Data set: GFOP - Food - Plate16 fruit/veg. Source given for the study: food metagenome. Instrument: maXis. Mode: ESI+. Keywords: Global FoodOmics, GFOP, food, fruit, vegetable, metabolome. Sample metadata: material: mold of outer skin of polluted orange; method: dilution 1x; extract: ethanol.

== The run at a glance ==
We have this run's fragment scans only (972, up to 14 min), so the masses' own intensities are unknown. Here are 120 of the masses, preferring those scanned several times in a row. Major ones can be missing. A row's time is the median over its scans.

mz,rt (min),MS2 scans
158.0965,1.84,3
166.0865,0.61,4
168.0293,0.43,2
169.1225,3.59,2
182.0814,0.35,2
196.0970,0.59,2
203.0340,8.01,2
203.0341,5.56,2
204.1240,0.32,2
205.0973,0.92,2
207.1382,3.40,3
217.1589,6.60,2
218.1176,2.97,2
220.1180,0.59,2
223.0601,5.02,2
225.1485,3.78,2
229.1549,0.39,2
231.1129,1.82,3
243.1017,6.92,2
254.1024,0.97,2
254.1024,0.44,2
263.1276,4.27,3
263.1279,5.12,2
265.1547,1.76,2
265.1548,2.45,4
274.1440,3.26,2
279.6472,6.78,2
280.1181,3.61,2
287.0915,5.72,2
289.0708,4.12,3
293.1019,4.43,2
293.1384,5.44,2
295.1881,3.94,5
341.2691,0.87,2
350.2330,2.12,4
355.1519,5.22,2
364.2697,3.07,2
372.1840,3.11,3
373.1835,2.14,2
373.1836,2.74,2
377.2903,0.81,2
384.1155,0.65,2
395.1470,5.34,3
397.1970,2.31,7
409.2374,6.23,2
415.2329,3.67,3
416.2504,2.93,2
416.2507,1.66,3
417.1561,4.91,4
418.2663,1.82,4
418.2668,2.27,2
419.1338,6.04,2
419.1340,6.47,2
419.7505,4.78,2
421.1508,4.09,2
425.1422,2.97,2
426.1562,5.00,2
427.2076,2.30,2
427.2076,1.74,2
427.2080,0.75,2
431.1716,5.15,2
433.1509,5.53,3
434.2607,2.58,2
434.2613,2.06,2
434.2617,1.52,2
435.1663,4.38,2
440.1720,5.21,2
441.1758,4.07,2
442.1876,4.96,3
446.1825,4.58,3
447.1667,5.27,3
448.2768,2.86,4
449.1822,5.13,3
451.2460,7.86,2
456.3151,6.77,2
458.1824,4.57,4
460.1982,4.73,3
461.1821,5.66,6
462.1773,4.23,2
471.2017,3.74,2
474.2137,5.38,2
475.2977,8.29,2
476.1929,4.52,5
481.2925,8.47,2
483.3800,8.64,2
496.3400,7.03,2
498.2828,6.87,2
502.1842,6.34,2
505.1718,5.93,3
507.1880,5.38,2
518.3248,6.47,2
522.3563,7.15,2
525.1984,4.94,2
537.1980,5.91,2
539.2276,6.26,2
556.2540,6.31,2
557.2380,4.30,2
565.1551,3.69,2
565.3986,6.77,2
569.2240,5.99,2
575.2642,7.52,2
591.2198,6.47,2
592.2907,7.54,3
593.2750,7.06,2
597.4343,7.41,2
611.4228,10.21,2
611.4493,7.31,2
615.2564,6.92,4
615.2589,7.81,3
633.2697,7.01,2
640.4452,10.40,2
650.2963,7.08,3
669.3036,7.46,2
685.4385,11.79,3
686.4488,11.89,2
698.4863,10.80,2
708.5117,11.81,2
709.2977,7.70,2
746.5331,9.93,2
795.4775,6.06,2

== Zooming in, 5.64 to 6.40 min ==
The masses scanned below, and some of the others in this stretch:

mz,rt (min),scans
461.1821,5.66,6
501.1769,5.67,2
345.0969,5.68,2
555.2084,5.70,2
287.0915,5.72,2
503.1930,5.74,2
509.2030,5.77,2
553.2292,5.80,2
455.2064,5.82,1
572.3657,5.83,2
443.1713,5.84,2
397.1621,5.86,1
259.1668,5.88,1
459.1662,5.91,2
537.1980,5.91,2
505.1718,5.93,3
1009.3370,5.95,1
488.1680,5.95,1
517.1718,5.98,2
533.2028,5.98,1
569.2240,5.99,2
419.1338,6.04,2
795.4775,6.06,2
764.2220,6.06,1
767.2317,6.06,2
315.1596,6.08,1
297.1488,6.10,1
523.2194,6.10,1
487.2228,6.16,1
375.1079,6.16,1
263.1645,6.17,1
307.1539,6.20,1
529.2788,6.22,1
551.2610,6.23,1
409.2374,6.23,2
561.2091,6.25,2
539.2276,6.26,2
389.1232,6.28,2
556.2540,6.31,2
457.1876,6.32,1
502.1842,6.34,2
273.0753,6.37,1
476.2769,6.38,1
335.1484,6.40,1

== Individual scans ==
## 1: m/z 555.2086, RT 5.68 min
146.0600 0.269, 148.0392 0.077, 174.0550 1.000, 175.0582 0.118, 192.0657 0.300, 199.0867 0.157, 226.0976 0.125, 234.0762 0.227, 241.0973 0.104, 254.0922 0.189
Best ion formula, uncertain: C26H35O13+. A better scan would help confirm this. Some main peaks are unassigned, so the spectrum may be mixed.

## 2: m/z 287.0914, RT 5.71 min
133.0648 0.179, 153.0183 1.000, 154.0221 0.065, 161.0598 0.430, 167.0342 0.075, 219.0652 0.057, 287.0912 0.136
isosakuranetin, C16H14O5, [M+H]+, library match (level 2). SMILES COc1ccc(C2CC(=O)c3c(O)cc(O)cc3O2)cc1. Belongs to Flavonoids.
Peak formulas, by exact mass:
- 133.0648 C9H9O+
- 153.0183 C7H5O4+
- 161.0598 C10H9O2+
- 167.0342 C8H7O4+
- 287.0912 precursor

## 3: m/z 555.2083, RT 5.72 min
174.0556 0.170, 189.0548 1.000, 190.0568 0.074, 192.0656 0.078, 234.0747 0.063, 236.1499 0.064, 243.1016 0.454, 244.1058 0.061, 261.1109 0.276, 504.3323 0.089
Best ion formula, uncertain: C26H35O13+. Estimated probability 0.90.
Peak formulas, by exact mass:
- 189.0548 C11H9O3+
- 243.1016 C15H15O3+

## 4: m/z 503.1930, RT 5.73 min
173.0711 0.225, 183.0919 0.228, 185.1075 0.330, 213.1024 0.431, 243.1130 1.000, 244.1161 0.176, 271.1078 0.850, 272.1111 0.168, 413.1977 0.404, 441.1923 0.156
Likely formula C27H26N4O6 ([M+H]+, ion C27H27N4O6+). Estimated probability 0.95. Class: Carboxylic acids and derivatives.
Peak formulas, by exact mass:
- 173.0711 C10H9N2O+
- 183.0919 C12H11N2+
- 185.1075 C12H13N2+
- 213.1024 C13H13N2O+
- 243.1130 C14H15N2O2+
- 271.1078 C15H15N2O3+
- 413.1977 C25H25N4O2+ (loss of C2H2O4)
- 441.1923 C26H25N4O3+ (loss of CH2O3)
Possible structures for C27H26N4O6 [M+H]+ (probability):
- CC(=O)OC(C)c1nc2ccccc2c(=O)n1C1CC2(OC1=O)c1ccccc1N1C(=O)C(C)(C)NC12, p=0.35
- other, p=0.65

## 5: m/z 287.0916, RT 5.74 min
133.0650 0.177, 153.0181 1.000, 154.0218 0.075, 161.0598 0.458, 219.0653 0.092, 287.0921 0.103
Putatively isosakuranetin (C16H14O5, [M+H]+): COc1ccc(C2CC(=O)c3c(O)cc(O)cc3O2)cc1. Belongs to Phenylpropanoids and polyketides / Flavonoids.
Peak formulas, by exact mass:
- 133.0650 C9H9O+
- 153.0181 C7H5O4+
- 161.0598 C10H9O2+
- 287.0921 precursor

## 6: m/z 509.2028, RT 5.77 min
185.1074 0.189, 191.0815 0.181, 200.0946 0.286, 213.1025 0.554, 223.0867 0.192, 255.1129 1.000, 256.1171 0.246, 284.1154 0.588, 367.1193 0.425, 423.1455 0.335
Likely formula C26H28N4O7 ([M+H]+, ion C26H29N4O7+). Estimated probability 0.91. Class: Carboxylic acids and derivatives.
Peak formulas, by exact mass:
- 185.1074 C12H13N2+
- 191.0815 C10H11N2O2+
- 200.0946 C12H12N2O+•
- 213.1025 C13H13N2O+
- 223.0867 C14H11N2O+
- 255.1129 C15H15N2O2+
- 284.1154 C16H16N2O3+•
- 367.1193 C24H17NO3+•
- 423.1455 C25H19N4O3+
Possible structures for C26H28N4O7 [M+H]+ (probability):
- COC(=O)C(CC1(O)c2ccccc2N2C(=O)C(C)(C)N(O)C21)n1c(C(C)O)nc2ccccc2c1=O (in silico), p=0.22
- other, p=0.78

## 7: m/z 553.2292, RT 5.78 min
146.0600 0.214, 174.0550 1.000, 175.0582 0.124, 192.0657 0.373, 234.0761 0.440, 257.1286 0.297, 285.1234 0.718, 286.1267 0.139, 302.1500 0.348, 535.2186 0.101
Likely formula C28H32N4O8 ([M+H]+, ion C28H33N4O8+). Estimated probability 0.91. Class: Carboxylic acids and derivatives.
Peak formulas, by exact mass:
- 146.0600 C9H8NO+
- 174.0550 C10H8NO2+
- 192.0657 C10H10NO3+
- 234.0761 C12H12NO4+
- 257.1286 C15H17N2O2+
- 285.1234 C16H17N2O3+
- 302.1500 C16H20N3O3+
- 535.2186 C28H31N4O7+ (loss of H2O)

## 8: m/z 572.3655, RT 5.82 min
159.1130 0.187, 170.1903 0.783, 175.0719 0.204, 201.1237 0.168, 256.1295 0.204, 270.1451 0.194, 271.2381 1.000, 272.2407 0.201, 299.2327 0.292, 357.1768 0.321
Likely formula C27H49N5O8 ([M+H]+, ion C27H50N5O8+). Estimated probability 0.97.
Peak formulas, by exact mass:
- 159.1130 C7H15N2O2+
- 170.1903 C11H24N+
- 175.0719 C6H11N2O4+
- 201.1237 C9H17N2O3+
- 256.1295 C11H18N3O4+
- 270.1451 C12H20N3O4+
- 271.2381 C15H31N2O2+
- 299.2327 C16H31N2O3+
- 357.1768 C15H25N4O6+

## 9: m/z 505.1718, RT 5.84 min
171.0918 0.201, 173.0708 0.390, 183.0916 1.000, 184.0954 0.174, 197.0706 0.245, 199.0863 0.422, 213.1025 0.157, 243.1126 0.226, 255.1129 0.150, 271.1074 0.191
Likely formula C26H24N4O7 ([M+H]+, ion C26H25N4O7+). Estimated probability 0.76. Class: Carboxylic acids and derivatives.
Peak formulas, by exact mass:
- 171.0918 C11H11N2+
- 173.0708 C10H9N2O+
- 183.0916 C12H11N2+
- 197.0706 C12H9N2O+
- 199.0863 C12H11N2O+
- 213.1025 C13H13N2O+
- 243.1126 C14H15N2O2+
- 255.1129 C15H15N2O2+
- 271.1074 C15H15N2O3+
Possible structures for C26H24N4O7 [M+H]+ (probability):
- Tryptoquialanine B, CC(=O)OC(C)c1nc2ccccc2c(=O)n1C1CC2(OC1=O)c1ccccc1N1C(=O)C(C)N(O)C12, p=0.23
- other, p=0.77

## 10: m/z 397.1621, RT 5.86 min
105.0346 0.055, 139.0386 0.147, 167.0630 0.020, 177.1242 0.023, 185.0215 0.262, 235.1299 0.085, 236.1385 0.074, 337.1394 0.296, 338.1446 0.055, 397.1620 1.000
Likely formula C21H26O6 ([M+Na]+, ion C21H26NaO6+). Estimated probability 0.95. Class: Coumarins and derivatives.
Peak formulas, by exact mass:
- 139.0386 C7H7O3+
- 177.1242 C10H18NaO+
- 185.0215 C9H6NaO3+
- 235.1299 C12H20NaO3+
- 397.1620 precursor
Possible structures for C21H26O6 [M+Na]+ (probability):
- CC(=O)OC(C)(C)C(O)CCC(C)=CCOc1ccc2ccc(=O)oc2c1 (in silico), p=0.10
- CC(=O)OC(CCC(C)=CCOc1ccc2ccc(=O)oc2c1)C(C)(C)O (in silico), p=0.09
- other, p=0.81

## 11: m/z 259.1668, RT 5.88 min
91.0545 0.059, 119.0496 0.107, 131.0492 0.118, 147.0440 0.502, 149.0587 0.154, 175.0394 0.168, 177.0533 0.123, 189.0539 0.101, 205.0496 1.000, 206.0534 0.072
Best ion formula, uncertain: C15H24NaO2+. Another ion of the same compound would help confirm this. Some main peaks are unassigned, so the spectrum may be mixed.

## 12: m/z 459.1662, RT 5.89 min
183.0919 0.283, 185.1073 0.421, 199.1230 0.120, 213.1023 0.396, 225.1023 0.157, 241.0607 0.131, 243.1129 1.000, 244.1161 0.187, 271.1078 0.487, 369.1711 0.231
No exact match. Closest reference: Tryptoquivaline Q, CC1(C)NC2N(C1=O)c1ccccc1C2(O)CC(C(=O)O)n1cnc2ccccc2c1=O ([M+H-H2O]+ 417.1557), shifted by +42.0106 (+C2H2O). That gives C25H23N4O5+. The link is tentative.
Peak formulas, by exact mass:
- 183.0919 C12H11N2+
- 185.1073 C12H13N2+
- 199.1230 C13H15N2+
- 213.1023 C13H13N2O+
- 225.1023 C14H13N2O+
- 243.1129 C14H15N2O2+
- 271.1078 C15H15N2O3+
- 369.1711 C23H21N4O+ (loss of C2H2O4)

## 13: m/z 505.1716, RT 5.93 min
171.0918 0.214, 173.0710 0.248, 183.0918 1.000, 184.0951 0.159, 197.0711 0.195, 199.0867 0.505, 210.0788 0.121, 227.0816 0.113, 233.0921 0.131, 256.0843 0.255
Likely formula C26H24N4O7 ([M+H]+, ion C26H25N4O7+). Estimated probability 0.89. Class: Carboxylic acids and derivatives.
Peak formulas, by exact mass:
- 171.0918 C11H11N2+
- 173.0710 C10H9N2O+
- 183.0918 C12H11N2+
- 197.0711 C12H9N2O+
- 199.0867 C12H11N2O+
- 210.0788 C13H10N2O+•
- 227.0816 C13H11N2O2+
- 233.0921 C12H13N2O3+
- 256.0843 C14H12N2O3+•
Possible structures for C26H24N4O7 [M+H]+ (probability):
- Tryptoquialanine B, CC(=O)OC(C)c1nc2ccccc2c(=O)n1C1CC2(OC1=O)c1ccccc1N1C(=O)C(C)N(O)C12, p=0.15
- CC(=O)ON1C(C)C(=O)N2c3ccccc3C3(CC(n4c(C(C)O)nc5ccccc5c4=O)C(=O)O3)C21 (in silico), p=0.04
- other, p=0.81

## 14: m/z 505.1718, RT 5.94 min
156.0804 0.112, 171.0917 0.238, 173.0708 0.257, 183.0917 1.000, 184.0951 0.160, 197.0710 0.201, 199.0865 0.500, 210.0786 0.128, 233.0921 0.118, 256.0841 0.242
Likely formula C26H24N4O7 ([M+H]+, ion C26H25N4O7+). Estimated probability 0.88. Class: Carboxylic acids and derivatives.
Peak formulas, by exact mass:
- 156.0804 C11H10N+
- 171.0917 C11H11N2+
- 173.0708 C10H9N2O+
- 183.0917 C12H11N2+
- 197.0710 C12H9N2O+
- 199.0865 C12H11N2O+
- 210.0786 C13H10N2O+•
- 233.0921 C12H13N2O3+
- 256.0841 C14H12N2O3+•
Possible structures for C26H24N4O7 [M+H]+ (probability):
- Tryptoquialanine B, CC(=O)OC(C)c1nc2ccccc2c(=O)n1C1CC2(OC1=O)c1ccccc1N1C(=O)C(C)N(O)C12, p=0.15
- CC(=O)ON1C(C)C(=O)N2c3ccccc3C3(CC(n4c(C(C)O)nc5ccccc5c4=O)C(=O)O3)C21 (in silico), p=0.04
- other, p=0.81

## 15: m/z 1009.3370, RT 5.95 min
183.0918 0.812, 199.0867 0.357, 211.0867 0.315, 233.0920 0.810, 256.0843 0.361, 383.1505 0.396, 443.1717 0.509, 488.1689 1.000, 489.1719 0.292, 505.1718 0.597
Comes out with scan 9, and the two masses fit one molecule, C26H24N4O7, as [M+H]+ there and [2M+H]+ here. The ion is then C52H49N8O14+.
Peak formulas, by exact mass:
- 183.0918 C12H11N2+
- 199.0867 C12H11N2O+
- 211.0867 C13H11N2O+
- 233.0920 C12H13N2O3+
- 256.0843 C14H12N2O3+•
- 383.1505 C23H19N4O2+

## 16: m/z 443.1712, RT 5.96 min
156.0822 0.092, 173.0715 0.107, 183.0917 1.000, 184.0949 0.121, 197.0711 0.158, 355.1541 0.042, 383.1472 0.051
Likely formula C25H22N4O4 ([M+H]+, ion C25H23N4O4+). Estimated probability 0.70.
Peak formulas, by exact mass:
- 173.0715 C10H9N2O+
- 183.0917 C12H11N2+
- 197.0711 C12H9N2O+

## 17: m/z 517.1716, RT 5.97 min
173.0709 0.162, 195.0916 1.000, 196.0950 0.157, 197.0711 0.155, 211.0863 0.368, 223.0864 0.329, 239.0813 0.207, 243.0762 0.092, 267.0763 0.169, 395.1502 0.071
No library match. Ranked ion formulas (unconfirmed): C27H25N4O7+, score 0.10.

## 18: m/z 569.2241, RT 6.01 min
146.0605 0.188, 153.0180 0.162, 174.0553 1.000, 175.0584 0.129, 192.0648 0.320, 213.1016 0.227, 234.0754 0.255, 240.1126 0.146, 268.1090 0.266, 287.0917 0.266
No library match. Ranked ion formulas (unconfirmed): C28H33N4O9+, score 0.12.

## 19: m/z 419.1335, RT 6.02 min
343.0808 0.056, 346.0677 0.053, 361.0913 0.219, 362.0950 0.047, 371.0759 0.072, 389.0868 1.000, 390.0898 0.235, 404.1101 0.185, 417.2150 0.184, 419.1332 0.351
[M+H]+ of C21H22O9; a weak lead is 7-Hydroxy-3,3',4',5,6,8-hexamethoxyflavone, COc1ccc(-c2oc3c(OC)c(O)c(OC)c(OC)c3c(=O)c2OC)cc1OC or something close to it. Estimated probability 0.53. Class: Flavonoids.
Peak formulas, by exact mass:
- 343.0808 C18H15O7+ (loss of C3H8O2)
- 361.0913 C18H17O8+ (loss of C3H6O)
- 371.0759 C19H15O8+
- 389.0868 C19H17O9+ (loss of C2H6)
- 404.1101 C20H20O9+•
- 419.1332 precursor

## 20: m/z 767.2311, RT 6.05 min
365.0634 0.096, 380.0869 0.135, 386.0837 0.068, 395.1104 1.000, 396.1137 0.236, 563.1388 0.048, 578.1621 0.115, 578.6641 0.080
Ion formula C40H40NaO14+; adduct and structure open. Estimated probability 1.00. Class: Flavonoids.
Peak formulas, by exact mass:
- 365.0634 C18H14NaO7+
- 380.0869 C19H17NaO7+•
- 395.1104 C20H20NaO7+

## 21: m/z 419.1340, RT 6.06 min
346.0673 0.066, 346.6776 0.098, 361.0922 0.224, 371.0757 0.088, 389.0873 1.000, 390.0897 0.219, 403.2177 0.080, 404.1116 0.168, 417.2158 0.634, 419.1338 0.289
[M+H]+ of C21H22O9; a weak lead is COc1ccc(-c2oc3c(OC)c(OC)c(OC)c(O)c3c(=O)c2OC)cc1OC or something close to it. Estimated probability 0.55. Class: Flavonoids.
Peak formulas, by exact mass:
- 361.0922 C18H17O8+ (loss of C3H6O)
- 371.0757 C19H15O8+
- 389.0873 C19H17O9+ (loss of C2H6)
- 404.1116 C20H20O9+•
- 419.1338 precursor
Possible structures for C21H22O9 [M+H]+ (probability):
- COc1ccc(-c2oc3c(OC)c(OC)c(OC)c(O)c3c(=O)c2OC)cc1OC, p=0.17
- Natsudaidain, COc1ccc(-c2oc3c(OC)c(OC)c(OC)c(OC)c3c(=O)c2O)cc1OC, p=0.05
- other, p=0.78

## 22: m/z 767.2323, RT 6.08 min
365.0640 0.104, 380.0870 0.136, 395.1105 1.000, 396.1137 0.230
Ion formula C40H40NaO14+; adduct and structure open. Estimated probability 1.00. Class: Flavonoids.
Peak formulas, by exact mass:
- 365.0640 C18H14NaO7+
- 380.0870 C19H17NaO7+•
- 395.1105 C20H20NaO7+

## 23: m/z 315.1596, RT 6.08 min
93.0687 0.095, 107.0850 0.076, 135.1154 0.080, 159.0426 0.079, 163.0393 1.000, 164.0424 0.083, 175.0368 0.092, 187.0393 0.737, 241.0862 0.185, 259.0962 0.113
Ion formula C19H23O4+; adduct and structure open. Estimated probability 1.00.
Peak formulas, by exact mass:
- 107.0850 C8H11+
- 163.0393 C9H7O3+
- 187.0393 C11H7O3+
- 241.0862 C15H13O3+ (loss of C4H10O)
- 259.0962 C15H15O4+ (loss of C4H8)
Possible structures (probability):
- CC(=CCOc1ccc2ccc(=O)oc2c1)CCC1OC1(C)C as [M+H]+, p=0.06
- Marmin, CC(=CCOc1ccc2ccc(=O)oc2c1)CCC(O)C(C)(C)O as [M+H-H2O]+, p=0.06
- C=C(C)C(O)CCC(C)=CCOc1ccc2ccc(=O)oc2c1 as [M+H]+, p=0.06
- 7-(8-hydroxy-3,7-dimethylocta-2,6-dienoxy)chromen-2-one, CC(=CCCC(C)=CCOc1ccc2ccc(=O)oc2c1)CO as [M+H]+, p=0.03
- other, p=0.79

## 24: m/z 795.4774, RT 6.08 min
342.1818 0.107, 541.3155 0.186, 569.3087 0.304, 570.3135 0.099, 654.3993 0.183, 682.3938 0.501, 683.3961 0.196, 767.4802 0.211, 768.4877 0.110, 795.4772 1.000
Likely formula C41H62N8O8 ([M+H]+, ion C41H63N8O8+). Estimated probability 0.99. Class: Carboxylic acids and derivatives.
Peak formulas, by exact mass:
- 342.1818 C19H24N3O3+
- 541.3155 C32H45O7+
- 569.3087 C29H41N6O6+
- 767.4802 C40H63N8O7+ (loss of CO)
- 795.4772 precursor
Possible structures for C41H62N8O8 [M+H]+ (probability):
- CC(C)CC1N=C(O)C(CC(C)C)N=C(O)C(CC(C)C)N=C(O)CN=C(O)CN=C(O)C(Cc2ccccc2)N=C(O)C2CCCN2C(=O)C2CCCN2C1=O, p=0.20
- CCC(C)C1N=C(O)C(CC(C)C)N=C(O)C(CC(C)C)N=C(O)CN=C(O)CN=C(O)C(Cc2ccccc2)N=C(O)C2CCCN2C(=O)C2CCCN2C1=O (in silico), p=0.05
- CCC(C)C1N=C(O)C(CC(C)C)N=C(O)CN=C(O)CN=C(O)C(Cc2ccccc2)N=C(O)C2CCCN2C(=O)C2CCCN2C(=O)C(CC(C)C)N=C1O (in silico), p=0.05
- CCC(C)C1N=C(O)CN=C(O)CN=C(O)C(Cc2ccccc2)N=C(O)C2CCCN2C(=O)C2CCCN2C(=O)C(CC(C)C)N=C(O)C(CC(C)C)N=C1O (in silico), p=0.03
- other, p=0.67

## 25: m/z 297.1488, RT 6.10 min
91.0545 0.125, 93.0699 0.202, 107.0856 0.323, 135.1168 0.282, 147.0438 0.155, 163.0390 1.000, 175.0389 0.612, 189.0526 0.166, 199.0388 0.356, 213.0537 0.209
Ion formula C19H21O3+; adduct and structure open. Estimated probability 1.00. Class: Prenol lipids.
Peak formulas, by exact mass:
- 91.0545 C7H7+
- 93.0699 C7H9+
- 107.0856 C8H11+
- 135.1168 C10H15+
- 147.0438 C9H7O2+
- 163.0390 C9H7O3+
- 175.0389 C10H7O3+
- 199.0388 C12H7O3+ (loss of C7H14)
- 213.0537 C13H9O3+ (loss of C6H12)

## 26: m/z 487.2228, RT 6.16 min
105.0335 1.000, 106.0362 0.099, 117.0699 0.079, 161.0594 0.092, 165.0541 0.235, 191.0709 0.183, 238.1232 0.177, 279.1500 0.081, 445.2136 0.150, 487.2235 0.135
Likely formula C29H30N2O5 ([M+H]+, ion C29H31N2O5+). Estimated probability 0.96. Class: Benzodioxoles.
Peak formulas, by exact mass:
- 105.0335 C7H5O+
- 117.0699 C9H9+
- 161.0594 C10H9O2+
- 165.0541 C9H9O3+
- 191.0709 C11H11O3+
- 238.1232 C16H16NO+
- 279.1500 C18H19N2O+
- 445.2136 C27H29N2O4+ (loss of C2H2O)
- 487.2235 precursor
Possible structures for C29H30N2O5 [M+H]+ (probability):
- Chrysosporazine D, COc1cc(CC2CN(C(C)=O)C(Cc3ccccc3)CN2C(=O)c2ccccc2)cc2c1OCO2, p=0.45
- Chrysosporazine U, COc1cc(CC2CN(C(=O)c3ccccc3)C(Cc3ccccc3)CN2C(C)=O)cc2c1OCO2, p=0.21
- other, p=0.34

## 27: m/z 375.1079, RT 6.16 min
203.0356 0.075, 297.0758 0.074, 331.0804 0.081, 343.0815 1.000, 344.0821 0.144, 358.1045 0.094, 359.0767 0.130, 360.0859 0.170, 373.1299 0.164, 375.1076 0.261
Likely formula C19H18O8 ([M+H]+, ion C19H19O8+). Estimated probability 0.92. Class: Flavonoids.
Peak formulas, by exact mass:
- 297.0758 C17H13O5+ (loss of C2H6O3)
- 331.0804 C17H15O7+ (loss of C2H4O)
- 343.0815 C18H15O7+ (loss of CH4O)
- 359.0767 C18H15O8+ (loss of CH4)
- 375.1076 precursor

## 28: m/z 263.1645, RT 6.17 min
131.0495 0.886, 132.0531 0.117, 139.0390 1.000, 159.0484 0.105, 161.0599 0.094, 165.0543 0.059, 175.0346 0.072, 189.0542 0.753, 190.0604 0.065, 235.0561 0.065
Ion formula C16H23O3+; adduct and structure open. Estimated probability 0.94.
Peak formulas, by exact mass:
- 131.0495 C9H7O+
- 139.0390 C7H7O3+
- 161.0599 C10H9O2+
- 165.0543 C9H9O3+ (loss of C7H14)
Possible structures for C16H22O3 [M+H]+ (probability):
- CC(C)=CCCC(C)=CCc1c(O)cc(C)oc1=O, p=0.18
- other, p=0.82

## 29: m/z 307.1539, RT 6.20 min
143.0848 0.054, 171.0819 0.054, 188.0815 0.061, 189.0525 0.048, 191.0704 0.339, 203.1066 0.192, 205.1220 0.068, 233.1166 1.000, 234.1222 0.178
Likely formula C17H22O5 ([M+H]+, ion C17H23O5+). Estimated probability 0.76.
Peak formulas, by exact mass:
- 143.0848 C11H11+
- 191.0704 C11H11O3+
- 203.1066 C13H15O2+
- 205.1220 C13H17O2+
- 233.1166 C14H17O3+ (loss of C3H6O2)

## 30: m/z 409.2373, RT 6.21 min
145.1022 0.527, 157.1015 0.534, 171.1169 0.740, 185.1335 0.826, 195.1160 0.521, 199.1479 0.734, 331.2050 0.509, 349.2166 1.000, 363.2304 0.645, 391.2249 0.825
Ion formula C26H33O4+; adduct and structure open. Estimated probability 0.96.
Peak formulas, by exact mass:
- 145.1022 C11H13+
- 157.1015 C12H13+
- 171.1169 C13H15+
- 185.1335 C14H17+
- 195.1160 C15H15+
- 199.1479 C15H19+
- 331.2050 C24H27O+ (loss of C2H6O3)
- 349.2166 C24H29O2+ (loss of C2H4O2)

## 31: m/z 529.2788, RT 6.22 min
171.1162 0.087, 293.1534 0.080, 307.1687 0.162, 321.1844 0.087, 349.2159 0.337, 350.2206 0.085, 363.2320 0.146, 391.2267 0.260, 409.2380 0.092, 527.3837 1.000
Likely formula C30H40O8 ([M+H]+, ion C30H41O8+).

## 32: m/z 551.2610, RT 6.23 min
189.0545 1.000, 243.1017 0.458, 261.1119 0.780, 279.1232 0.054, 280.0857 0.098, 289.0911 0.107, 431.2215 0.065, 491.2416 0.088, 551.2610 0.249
Comes out with scan 31, and together they fit one molecule, C30H40O8, as [M+H]+ there and [M+Na]+ here. That would make the ion C30H40NaO8+.
Peak formulas, by exact mass:
- 189.0545 C11H9O3+
- 243.1017 C15H15O3+
- 261.1119 C15H17O4+
- 279.1232 C15H19O5+
- 289.0911 C12H17O8+
- 431.2215 C28H31O4+
- 491.2416 C28H36NaO6+ (loss of C2H4O2)
- 551.2610 precursor

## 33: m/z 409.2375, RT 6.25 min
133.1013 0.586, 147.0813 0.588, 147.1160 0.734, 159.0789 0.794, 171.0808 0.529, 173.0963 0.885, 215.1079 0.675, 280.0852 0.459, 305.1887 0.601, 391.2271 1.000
Ion formula C26H33O4+; adduct and structure open. Estimated probability 0.92.
Peak formulas, by exact mass:
- 133.1013 C10H13+
- 147.0813 C10H11O+
- 147.1160 C11H15+
- 171.0808 C12H11O+
- 173.0963 C12H13O+
- 391.2271 C26H31O3+ (loss of H2O)
Possible structures for C26H32O4 [M+H]+ (probability):
- Nimbocinol, CC1(C)C(=O)C=CC2(C)C1CC(O)C1(C)C3=CC(=O)C(c4ccoc4)C3(C)CCC21, p=0.15
- CC1(C)C(=O)C=CC(C)(C2CCC3(C)C(=CCC3c3ccoc3)C2(C)C=O)C1C=O, p=0.09
- other, p=0.76

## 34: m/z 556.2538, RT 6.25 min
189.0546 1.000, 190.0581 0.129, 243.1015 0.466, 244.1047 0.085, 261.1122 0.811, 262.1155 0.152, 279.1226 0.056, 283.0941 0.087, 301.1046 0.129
Likely formula C30H34O9 ([M+NH4]+, ion C30H38NO9+). Estimated probability 0.98. Class: Coumarins and derivatives.
Peak formulas, by exact mass:
- 189.0546 C11H9O3+
- 243.1015 C15H15O3+
- 261.1122 C15H17O4+
- 279.1226 C15H19O5+
Possible structures for C30H34O9 [M+NH4]+ (probability):
- COc1ccc2c(c1CC(O)C(C)(C)O)OC1(C=C2)OC(Cc2c(OC)ccc3ccc(=O)oc23)C(C)(C)O1, p=0.19
- COc1ccc2ccc(=O)oc2c1CC(OC(Cc1c(OC)ccc2ccc(=O)oc12)C(C)(C)O)C(C)(C)O (in silico), p=0.14
- other, p=0.67

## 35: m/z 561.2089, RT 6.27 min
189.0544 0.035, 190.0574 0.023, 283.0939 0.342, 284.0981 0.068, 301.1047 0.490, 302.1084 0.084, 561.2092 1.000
Appears at about the same time as scan 34, and the two masses fit one molecule, C30H34O9, as [M+NH4]+ there and [M+Na]+ here. That would make the ion C30H34NaO9+.
Peak formulas, by exact mass:
- 189.0544 C11H9O3+
- 283.0939 C15H16NaO4+
- 301.1047 C15H18NaO5+
- 561.2092 precursor
Possible structures for C30H34O9 [M+Na]+ (probability):
- COc1ccc2c(c1CC(O)C(C)(C)O)OC1(C=C2)OC(Cc2c(OC)ccc3ccc(=O)oc23)C(C)(C)O1, p=0.22
- COc1ccc2ccc(=O)oc2c1CC(OC(Cc1c(OC)ccc2ccc(=O)oc12)C(C)(C)O)C(C)(C)O (in silico), p=0.07
- C=C(C(=O)OC1CC(=O)C(C2OC(=O)C(=C)C2CCC(C)=O)=C1C)C(C=C1C(=O)C=CC1(C)O)CCC(C)=O, p=0.06
- other, p=0.65

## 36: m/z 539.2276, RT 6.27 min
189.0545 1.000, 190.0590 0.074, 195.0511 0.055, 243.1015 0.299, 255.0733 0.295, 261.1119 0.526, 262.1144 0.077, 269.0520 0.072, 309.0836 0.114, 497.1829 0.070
Elutes with scan 34, and the two masses fit one molecule, C30H34O9, as [M+NH4]+ there and [M+H]+ here. So this ion is probably C30H35O9+.
Peak formulas, by exact mass:
- 189.0545 C11H9O3+
- 243.1015 C15H15O3+
- 261.1119 C15H17O4+

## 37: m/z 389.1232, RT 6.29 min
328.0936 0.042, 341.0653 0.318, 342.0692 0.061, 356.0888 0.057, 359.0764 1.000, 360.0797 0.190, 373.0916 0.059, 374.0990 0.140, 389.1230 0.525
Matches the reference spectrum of 5-Demethylnobiletin. Formula C20H20O8, ion [M+H]+, structure o1c(-c2ccc(OC)c(OC)c2)cc(=O)c2c(O)c(OC)c(OC)c(OC)c12. Class: Phenylpropanoids and polyketides > Flavonoids.
Peak formulas, by exact mass:
- 341.0653 C18H13O7+
- 359.0764 C18H15O8+ (loss of C2H6)
- 373.0916 C19H17O8+ (loss of CH4)
- 374.0990 C19H18O8+•
- 389.1230 precursor

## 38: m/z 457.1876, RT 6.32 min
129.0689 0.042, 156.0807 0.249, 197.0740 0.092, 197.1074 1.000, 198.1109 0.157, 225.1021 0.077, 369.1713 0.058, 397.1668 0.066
Best ion formula, uncertain: C26H25N4O4+. Estimated probability 0.85.
Peak formulas, by exact mass:
- 129.0689 C10H9+
- 156.0807 C11H10N+
- 197.1074 C13H13N2+
- 225.1021 C14H13N2O+
- 369.1713 C23H21N4O+ (loss of C3H4O3)
- 397.1668 C24H21N4O2+ (loss of C2H4O2)

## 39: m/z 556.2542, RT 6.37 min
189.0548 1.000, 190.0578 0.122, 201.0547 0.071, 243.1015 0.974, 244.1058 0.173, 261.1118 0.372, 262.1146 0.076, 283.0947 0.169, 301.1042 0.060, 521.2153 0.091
Likely formula C30H34O9 ([M+NH4]+, ion C30H38NO9+). Estimated probability 0.98. Class: Coumarins and derivatives.
Peak formulas, by exact mass:
- 189.0548 C11H9O3+
- 201.0547 C12H9O3+
- 243.1015 C15H15O3+
- 261.1118 C15H17O4+
- 521.2153 C30H33O8+ (loss of H2O + NH3)
Possible structures for C30H34O9 [M+NH4]+ (probability):
- COc1ccc2c(c1CC(O)C(C)(C)O)OC1(C=C2)OC(Cc2c(OC)ccc3ccc(=O)oc23)C(C)(C)O1, p=0.19
- COc1ccc2ccc(=O)oc2c1CC(OC(Cc1c(OC)ccc2ccc(=O)oc12)C(C)(C)O)C(C)(C)O (in silico), p=0.14
- other, p=0.67

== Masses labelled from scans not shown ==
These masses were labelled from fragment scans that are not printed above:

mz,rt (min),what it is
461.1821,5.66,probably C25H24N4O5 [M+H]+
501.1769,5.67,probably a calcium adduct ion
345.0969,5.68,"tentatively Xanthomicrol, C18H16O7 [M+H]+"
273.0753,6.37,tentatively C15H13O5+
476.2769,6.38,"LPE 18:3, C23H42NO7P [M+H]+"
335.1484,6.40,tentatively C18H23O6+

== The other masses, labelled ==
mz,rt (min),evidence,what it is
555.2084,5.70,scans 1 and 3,tentatively C26H35O13+ (the spectrum may be mixed)
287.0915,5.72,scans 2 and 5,"putatively isosakuranetin, C16H14O5 [M+H]+"
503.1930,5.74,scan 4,probably C27H26N4O6 [M+H]+
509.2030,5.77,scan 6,probably C26H28N4O7 [M+H]+
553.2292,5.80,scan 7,probably C28H32N4O8 [M+H]+
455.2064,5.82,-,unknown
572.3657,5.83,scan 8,probably C27H49N5O8 [M+H]+
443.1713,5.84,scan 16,probably C25H22N4O4 [M+H]+
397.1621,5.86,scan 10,probably C21H26O6 [M+Na]+
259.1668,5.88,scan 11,tentatively C15H24NaO2+ (the spectrum may be mixed)
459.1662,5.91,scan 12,C25H23N4O5+
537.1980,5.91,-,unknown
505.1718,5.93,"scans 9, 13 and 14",probably C26H24N4O7 [M+H]+
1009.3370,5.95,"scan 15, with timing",probably [2M+H]+ of the molecule that gives 505.1718 (C26H24N4O7)
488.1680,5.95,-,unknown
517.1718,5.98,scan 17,unknown
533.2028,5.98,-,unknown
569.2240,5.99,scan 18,unknown
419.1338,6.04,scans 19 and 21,"tentatively 7-Hydroxy-3,3',4',5,6,8-hexamethoxyflavone or an isomer, C21H22O9 [M+H]+"
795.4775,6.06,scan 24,probably C41H62N8O8 [M+H]+
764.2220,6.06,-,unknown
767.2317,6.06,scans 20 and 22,C40H40NaO14+
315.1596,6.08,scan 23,C19H23O4+
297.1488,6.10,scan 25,C19H21O3+
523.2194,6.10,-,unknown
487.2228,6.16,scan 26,probably C29H30N2O5 [M+H]+
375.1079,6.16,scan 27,probably C19H18O8 [M+H]+
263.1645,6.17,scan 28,C16H23O3+
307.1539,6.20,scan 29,probably C17H22O5 [M+H]+
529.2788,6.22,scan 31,probably C30H40O8 [M+H]+
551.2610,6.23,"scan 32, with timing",probably [M+Na]+ of the molecule that gives 529.2788 (C30H40O8)
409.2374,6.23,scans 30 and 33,C26H33O4+
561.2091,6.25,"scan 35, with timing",probably [M+Na]+ of the molecule that gives 556.2540 (C30H34O9)
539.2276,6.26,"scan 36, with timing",probably [M+H]+ of the molecule that gives 556.2540 (C30H34O9)
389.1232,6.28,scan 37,"putatively 5-Demethylnobiletin, C20H20O8 [M+H]+"
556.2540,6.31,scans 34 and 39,probably C30H34O9 [M+NH4]+
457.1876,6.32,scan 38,tentatively C26H25N4O4+
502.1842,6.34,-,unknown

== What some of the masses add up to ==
- At 5.93 min, 2 masses probably come from one molecule, C26H24N4O7: 505.1718 [M+H]+ and 1009.3370 [2M+H]+.
- At 6.22 min, 2 masses probably come from one molecule, C30H40O8: 529.2788 [M+H]+ and 551.2610 [M+Na]+.
- At 6.31 min, 3 masses probably come from one molecule, C30H34O9: 556.2540 [M+NH4]+, 539.2276 [M+H]+ and 561.2091 [M+Na]+.